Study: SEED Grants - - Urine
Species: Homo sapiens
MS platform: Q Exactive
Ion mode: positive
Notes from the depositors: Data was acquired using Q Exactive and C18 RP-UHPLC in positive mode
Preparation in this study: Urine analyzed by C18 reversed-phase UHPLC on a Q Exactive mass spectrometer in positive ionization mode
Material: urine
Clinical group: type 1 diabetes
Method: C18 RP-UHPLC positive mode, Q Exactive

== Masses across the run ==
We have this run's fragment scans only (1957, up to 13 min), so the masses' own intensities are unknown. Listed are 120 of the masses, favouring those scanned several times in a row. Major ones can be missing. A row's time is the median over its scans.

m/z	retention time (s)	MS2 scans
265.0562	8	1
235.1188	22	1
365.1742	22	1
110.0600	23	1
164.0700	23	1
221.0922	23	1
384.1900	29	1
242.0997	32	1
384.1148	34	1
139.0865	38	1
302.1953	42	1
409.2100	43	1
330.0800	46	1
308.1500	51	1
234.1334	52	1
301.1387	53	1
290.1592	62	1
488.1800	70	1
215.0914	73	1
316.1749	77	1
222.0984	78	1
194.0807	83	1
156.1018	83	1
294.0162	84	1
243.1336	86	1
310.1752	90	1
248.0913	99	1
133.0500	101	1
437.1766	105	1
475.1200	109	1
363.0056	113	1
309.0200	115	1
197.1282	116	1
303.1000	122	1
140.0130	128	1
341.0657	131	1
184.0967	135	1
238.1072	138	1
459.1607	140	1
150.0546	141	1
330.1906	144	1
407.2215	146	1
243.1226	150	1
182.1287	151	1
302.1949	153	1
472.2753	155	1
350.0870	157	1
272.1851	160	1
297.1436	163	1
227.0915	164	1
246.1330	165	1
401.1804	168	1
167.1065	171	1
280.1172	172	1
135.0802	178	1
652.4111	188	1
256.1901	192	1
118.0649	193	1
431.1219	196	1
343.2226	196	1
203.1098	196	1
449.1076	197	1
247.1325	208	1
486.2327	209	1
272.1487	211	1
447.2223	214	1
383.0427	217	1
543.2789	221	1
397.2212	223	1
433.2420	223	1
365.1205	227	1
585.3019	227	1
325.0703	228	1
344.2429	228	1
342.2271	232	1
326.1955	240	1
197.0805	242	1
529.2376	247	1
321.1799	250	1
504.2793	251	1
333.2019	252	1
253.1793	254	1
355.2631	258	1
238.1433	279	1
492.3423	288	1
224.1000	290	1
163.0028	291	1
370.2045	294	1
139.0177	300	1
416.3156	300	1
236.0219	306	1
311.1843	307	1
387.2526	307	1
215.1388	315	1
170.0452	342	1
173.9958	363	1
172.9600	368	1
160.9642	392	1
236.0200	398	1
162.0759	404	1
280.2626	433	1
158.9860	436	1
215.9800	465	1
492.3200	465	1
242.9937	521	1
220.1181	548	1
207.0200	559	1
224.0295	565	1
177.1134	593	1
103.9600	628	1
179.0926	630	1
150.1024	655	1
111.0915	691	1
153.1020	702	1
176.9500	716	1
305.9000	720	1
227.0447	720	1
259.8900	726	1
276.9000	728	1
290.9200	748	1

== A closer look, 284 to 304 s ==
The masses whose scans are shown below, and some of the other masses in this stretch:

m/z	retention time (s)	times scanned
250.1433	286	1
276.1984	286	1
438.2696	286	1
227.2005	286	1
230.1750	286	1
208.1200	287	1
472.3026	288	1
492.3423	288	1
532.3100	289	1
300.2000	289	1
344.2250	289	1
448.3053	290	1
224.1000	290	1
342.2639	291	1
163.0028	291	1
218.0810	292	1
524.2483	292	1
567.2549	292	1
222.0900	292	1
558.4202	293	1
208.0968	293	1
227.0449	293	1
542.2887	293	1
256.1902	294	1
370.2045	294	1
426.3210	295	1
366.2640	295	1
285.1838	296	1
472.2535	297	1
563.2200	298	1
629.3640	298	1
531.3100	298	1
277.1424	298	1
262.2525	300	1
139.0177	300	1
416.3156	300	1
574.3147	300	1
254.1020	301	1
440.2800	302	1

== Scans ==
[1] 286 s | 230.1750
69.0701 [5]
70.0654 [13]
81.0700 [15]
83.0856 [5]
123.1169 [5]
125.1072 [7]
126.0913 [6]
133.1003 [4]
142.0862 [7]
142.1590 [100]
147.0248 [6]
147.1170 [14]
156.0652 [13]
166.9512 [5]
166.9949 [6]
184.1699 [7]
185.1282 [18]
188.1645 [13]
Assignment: Likely 2-acetamidodecanoic acid, CCCCCCCCC(NC(C)=O)C(=O)O (C12H23NO3, [M+H]+). (p = 0.71). Class: Carboxylic acids and derivatives.
Peak formulas, by exact mass:
  69.0701: C5H9+
  70.0654: C4H8N+
  81.0700: C6H9+
  83.0856: C6H11+
  123.1169: C9H15+
  126.0913: C7H12NO+
  133.1003: C10H13+
  142.0862: C7H12NO2+ loss of C5H12O
  142.1590: C9H20N+ loss of C3H4O3
  147.1170: C11H15+
  184.1699: C11H22NO+ loss of CH2O2
  188.1645: C10H22NO2+ loss of C2H2O
Chance of each structure for C12H23NO3 [M+H]+:
  2-acetamidodecanoic acid, CCCCCCCCC(NC(C)=O)C(=O)O: 0.71
  something else: 0.29

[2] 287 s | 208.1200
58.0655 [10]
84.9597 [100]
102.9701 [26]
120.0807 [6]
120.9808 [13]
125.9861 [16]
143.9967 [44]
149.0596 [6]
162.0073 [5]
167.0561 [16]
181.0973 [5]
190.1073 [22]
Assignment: By mass alone: 58.0655 C3H8N+. No confident formula. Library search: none.

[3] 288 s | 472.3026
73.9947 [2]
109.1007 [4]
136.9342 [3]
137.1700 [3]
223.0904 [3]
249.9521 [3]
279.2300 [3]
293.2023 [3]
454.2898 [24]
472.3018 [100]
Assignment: Ion formula C26H43NNaO5+; adduct and structure open. A better scan would help confirm this.

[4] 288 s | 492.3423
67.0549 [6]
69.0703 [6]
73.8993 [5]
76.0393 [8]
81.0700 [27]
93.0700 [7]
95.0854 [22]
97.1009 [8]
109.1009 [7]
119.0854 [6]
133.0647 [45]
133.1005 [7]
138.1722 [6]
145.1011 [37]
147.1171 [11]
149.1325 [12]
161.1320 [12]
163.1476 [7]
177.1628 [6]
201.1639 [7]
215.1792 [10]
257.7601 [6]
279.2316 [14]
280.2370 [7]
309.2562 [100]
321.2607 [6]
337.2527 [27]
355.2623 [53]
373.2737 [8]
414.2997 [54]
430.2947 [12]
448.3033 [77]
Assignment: C27H46N3O5+; most likely C27H45N3O5 as [M+H]+. No structure assigned. A better scan would help confirm this. (p = 0.77).
Peak formulas, by exact mass:
  67.0549: C5H7+
  69.0703: C5H9+
  76.0393: C2H6NO2+
  81.0700: C6H9+
  93.0700: C7H9+
  95.0854: C7H11+
  97.1009: C7H13+
  109.1009: C8H13+
  119.0854: C9H11+
  133.0647: C9H9O+
  133.1005: C10H13+
  145.1011: C11H13+
  147.1171: C11H15+
  149.1325: C11H17+
  161.1320: C12H17+
  163.1476: C12H19+
  177.1628: C13H21+
  201.1639: C15H21+
  215.1792: C16H23+
  279.2316: C18H31O2+
  280.2370: C16H30N3O+
  309.2562: C23H33+
  337.2527: C24H33O+
  355.2623: C24H35O2+
  373.2737: C24H37O3+
  414.2997: C26H40NO3+ loss of CH6N2O2
  430.2947: C26H40NO4+ loss of CH6N2O
  448.3033: C26H42NO5+ loss of CH4N2
Chance of each structure for C27H45N3O5 [M+H]+:
  CC(CCC(=O)NCC(=O)O)C1CCC2C3C(O)CC4CC(NC(N)=O)CCC4(C)C3CCC12C (in silico): 0.11
  something else: 0.89

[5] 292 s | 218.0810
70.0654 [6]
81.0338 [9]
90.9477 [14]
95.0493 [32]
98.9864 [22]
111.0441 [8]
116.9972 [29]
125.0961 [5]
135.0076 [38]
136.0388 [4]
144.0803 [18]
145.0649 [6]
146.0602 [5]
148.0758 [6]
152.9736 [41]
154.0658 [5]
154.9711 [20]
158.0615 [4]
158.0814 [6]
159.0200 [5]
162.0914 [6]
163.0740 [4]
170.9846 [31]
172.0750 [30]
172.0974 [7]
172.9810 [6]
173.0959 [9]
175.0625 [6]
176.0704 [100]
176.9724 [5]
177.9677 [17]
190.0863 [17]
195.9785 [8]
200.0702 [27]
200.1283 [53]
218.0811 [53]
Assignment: Tentative composition C12H12NO3+. The call may need more than this one scan. (p = 0.82).
Peak formulas, by exact mass:
  70.0654: C4H8N+
  81.0338: C5H5O+
  95.0493: C6H7O+
  111.0441: C6H7O2+
  136.0388: C7H6NO2+ loss of C5H6O
  144.0803: C10H10N+ loss of C2H2O3
  145.0649: C10H9O+ loss of C2H3NO2
  146.0602: C9H8NO+ loss of C3H4O2
  148.0758: C9H10NO+ loss of C3H2O2
  154.0658: C11H8N+ loss of CH2O2 + H2O
  162.0914: C10H12NO+ loss of C2O2
  172.0750: C11H10NO+ loss of CH2O2
  176.0704: C10H10NO2+ loss of C2H2O
  190.0863: C11H12NO2+ loss of CO
  200.0702: C12H10NO2+ loss of H2O
  218.0811: C12H12NO3+ (precursor)

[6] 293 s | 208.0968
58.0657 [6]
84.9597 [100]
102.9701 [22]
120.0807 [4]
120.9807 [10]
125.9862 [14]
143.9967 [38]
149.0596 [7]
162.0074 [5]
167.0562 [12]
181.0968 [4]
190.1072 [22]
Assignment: Probably not a sample metabolite as such: calcium adduct ion, CaC5H18N3O3+. (p = 0.60)

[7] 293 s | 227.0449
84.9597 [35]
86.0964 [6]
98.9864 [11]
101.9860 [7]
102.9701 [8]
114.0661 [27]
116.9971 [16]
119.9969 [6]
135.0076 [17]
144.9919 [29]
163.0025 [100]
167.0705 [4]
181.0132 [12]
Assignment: No confident formula. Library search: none.

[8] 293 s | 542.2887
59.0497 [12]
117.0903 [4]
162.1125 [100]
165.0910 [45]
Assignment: By mass alone: 162.1125 C7H16NO3+, 59.0497 C3H7O+. Candidate ion formulas, none certain: C34H40NO5+, score 0.34. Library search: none.

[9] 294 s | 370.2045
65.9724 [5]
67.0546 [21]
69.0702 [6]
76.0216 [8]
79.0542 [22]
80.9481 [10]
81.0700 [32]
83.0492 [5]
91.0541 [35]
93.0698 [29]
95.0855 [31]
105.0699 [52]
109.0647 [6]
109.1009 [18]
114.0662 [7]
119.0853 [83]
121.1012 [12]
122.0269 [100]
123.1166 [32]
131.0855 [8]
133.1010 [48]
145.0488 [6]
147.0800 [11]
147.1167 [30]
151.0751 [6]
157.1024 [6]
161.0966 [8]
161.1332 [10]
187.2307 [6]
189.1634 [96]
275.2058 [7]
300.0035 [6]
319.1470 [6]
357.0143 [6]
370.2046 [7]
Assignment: C19H32NO4S+; most likely C19H31NO4S as [M+H]+. No structure assigned. (p = 0.90).
Peak formulas, by exact mass:
  67.0546: C5H7+
  69.0702: C5H9+
  76.0216: C2H6NS+
  79.0542: C6H7+
  81.0700: C6H9+
  83.0492: C5H7O+
  91.0541: C7H7+
  93.0698: C7H9+
  95.0855: C7H11+
  105.0699: C8H9+
  109.0647: C7H9O+
  109.1009: C8H13+
  119.0853: C9H11+
  121.1012: C9H13+
  122.0269: C3H8NO2S+
  123.1166: C9H15+
  131.0855: C10H11+
  133.1010: C10H13+
  145.0488: C6H9O4+
  147.0800: C10H11O+
  147.1167: C11H15+
  151.0751: C9H11O2+
  161.0966: C11H13O+
  161.1332: C12H17+
  189.1634: C14H21+
  370.2046: C19H32NO4S+ (precursor)
Chance of each structure for C19H31NO4S [M+H]+:
  CCCCCCCC=CC=CC=CC(CC(=O)O)SCC(N)C(=O)O (in silico): 0.14
  something else: 0.86

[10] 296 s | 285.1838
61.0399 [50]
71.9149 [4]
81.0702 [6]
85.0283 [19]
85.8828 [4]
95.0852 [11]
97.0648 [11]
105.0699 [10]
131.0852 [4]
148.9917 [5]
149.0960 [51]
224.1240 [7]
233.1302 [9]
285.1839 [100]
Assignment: Tentative composition C19H25O2+. (p = 0.51).
Peak formulas, by exact mass:
  81.0702: C6H9+
  85.0283: C4H5O2+
  95.0852: C7H11+
  97.0648: C6H9O+
  105.0699: C8H9+
  131.0852: C10H11+
  149.0960: C10H13O+
  285.1839: C19H25O2+ (precursor)

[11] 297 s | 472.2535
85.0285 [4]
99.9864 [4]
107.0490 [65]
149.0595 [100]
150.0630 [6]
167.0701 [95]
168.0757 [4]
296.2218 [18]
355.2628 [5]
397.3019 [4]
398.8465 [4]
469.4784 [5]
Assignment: C23H38NO9+; most likely C23H34O9 as [M+NH4]+. No structure assigned. (p = 0.90).
Peak formulas, by exact mass:
  85.0285: C4H5O2+
  107.0490: C7H7O+
  149.0595: C9H9O2+
  167.0701: C9H11O3+
  296.2218: C17H30NO3+
Chance of each structure for C23H34O9 [M+NH4]+:
  CC(C)(C)c1cc(CCC(=O)OC2OC(C(=O)O)C(O)C(O)C2O)cc(C(C)(C)C)c1O (in silico): 0.19
  something else: 0.81

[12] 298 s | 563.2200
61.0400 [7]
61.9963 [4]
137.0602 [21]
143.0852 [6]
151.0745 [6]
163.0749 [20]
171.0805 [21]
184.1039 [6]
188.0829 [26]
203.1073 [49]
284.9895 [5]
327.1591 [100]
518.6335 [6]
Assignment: By mass alone: 143.0852 C11H11+, 137.0602 C8H9O2+. No confident formula. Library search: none.

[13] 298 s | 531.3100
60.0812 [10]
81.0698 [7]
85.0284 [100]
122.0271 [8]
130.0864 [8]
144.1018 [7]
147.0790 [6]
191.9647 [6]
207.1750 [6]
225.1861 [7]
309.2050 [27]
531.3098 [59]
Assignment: By mass alone: 144.1018 C7H14NO2+, 130.0864 C6H12NO2+, 85.0284 C4H5O2+, 81.0698 C6H9+, 60.0812 C3H10N+. No confident formula. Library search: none.

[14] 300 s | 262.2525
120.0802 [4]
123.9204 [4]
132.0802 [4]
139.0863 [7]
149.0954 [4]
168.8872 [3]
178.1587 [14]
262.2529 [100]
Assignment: Tentative composition C18H32N+.

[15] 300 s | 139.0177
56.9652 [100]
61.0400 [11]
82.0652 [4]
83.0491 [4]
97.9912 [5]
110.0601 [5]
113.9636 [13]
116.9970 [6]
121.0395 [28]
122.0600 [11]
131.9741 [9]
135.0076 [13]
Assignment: Probably not a sample metabolite as such: calcium adduct ion, CaC4H7N2O+. A better scan would help confirm this. (p = 0.90)

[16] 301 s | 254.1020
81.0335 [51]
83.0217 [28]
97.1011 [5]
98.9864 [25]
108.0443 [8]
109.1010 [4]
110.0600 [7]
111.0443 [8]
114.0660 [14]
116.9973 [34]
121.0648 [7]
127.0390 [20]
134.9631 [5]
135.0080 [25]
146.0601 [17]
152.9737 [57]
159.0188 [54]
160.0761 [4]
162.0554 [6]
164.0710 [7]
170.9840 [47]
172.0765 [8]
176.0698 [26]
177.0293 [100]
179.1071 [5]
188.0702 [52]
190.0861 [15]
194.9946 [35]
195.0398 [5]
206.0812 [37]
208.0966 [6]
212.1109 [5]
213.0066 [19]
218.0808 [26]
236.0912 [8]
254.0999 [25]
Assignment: Probably not a sample metabolite as such: calcium adduct ion, CaC6H20N3O5+. (p = 0.61)

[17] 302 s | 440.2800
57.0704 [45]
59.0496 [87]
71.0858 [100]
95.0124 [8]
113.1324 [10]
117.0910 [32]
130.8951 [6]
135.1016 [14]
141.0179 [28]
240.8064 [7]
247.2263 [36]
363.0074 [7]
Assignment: Candidate ion formulas, none certain: C27H38NO4+, score 0.63. The first would be C27H37NO4 as [M+H]+. Assuming C27H38NO4+: peaks explained: 247.2263 C14H31O3+, 141.0179 C6H5O4+, 135.1016 C6H15O3+, 117.0910 C6H13O2+, 113.1324 C8H17+, 95.0124 C5H3O2+, 71.0858 C5H11+, 59.0496 C3H7O+, 57.0704 C4H9+. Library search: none.

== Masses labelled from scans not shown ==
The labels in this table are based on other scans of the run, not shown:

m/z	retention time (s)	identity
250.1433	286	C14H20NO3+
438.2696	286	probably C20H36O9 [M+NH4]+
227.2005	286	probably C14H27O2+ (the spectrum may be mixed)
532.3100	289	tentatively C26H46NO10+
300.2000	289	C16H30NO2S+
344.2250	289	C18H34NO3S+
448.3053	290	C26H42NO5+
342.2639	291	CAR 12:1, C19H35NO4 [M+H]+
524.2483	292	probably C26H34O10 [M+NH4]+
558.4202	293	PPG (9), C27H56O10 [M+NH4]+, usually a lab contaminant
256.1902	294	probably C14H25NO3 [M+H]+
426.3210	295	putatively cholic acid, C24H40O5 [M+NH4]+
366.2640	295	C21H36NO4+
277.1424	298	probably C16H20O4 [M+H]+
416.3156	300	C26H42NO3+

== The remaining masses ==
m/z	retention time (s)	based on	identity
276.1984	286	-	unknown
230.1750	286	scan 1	likely 2-acetamidodecanoic acid, C12H23NO3 [M+H]+
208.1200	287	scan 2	unknown
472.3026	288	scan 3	probably C26H43NNaO5+
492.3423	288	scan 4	probably C27H45N3O5 [M+H]+
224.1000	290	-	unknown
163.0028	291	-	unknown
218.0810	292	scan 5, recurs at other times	tentatively C12H12NO3+ (perhaps background, or a peak's tail)
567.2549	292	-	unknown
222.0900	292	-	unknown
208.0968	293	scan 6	probably a calcium adduct ion
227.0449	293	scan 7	unknown
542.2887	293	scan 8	unknown
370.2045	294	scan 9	probably C19H31NO4S [M+H]+
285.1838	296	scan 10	tentatively C19H25O2+
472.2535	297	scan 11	probably C23H34O9 [M+NH4]+
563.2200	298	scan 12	unknown
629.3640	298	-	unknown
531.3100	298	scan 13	unknown
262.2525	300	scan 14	tentatively C18H32N+
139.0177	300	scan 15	probably a calcium adduct ion
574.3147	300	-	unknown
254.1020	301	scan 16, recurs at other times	probably a calcium adduct ion (perhaps background, or a peak's tail)
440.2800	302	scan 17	unknown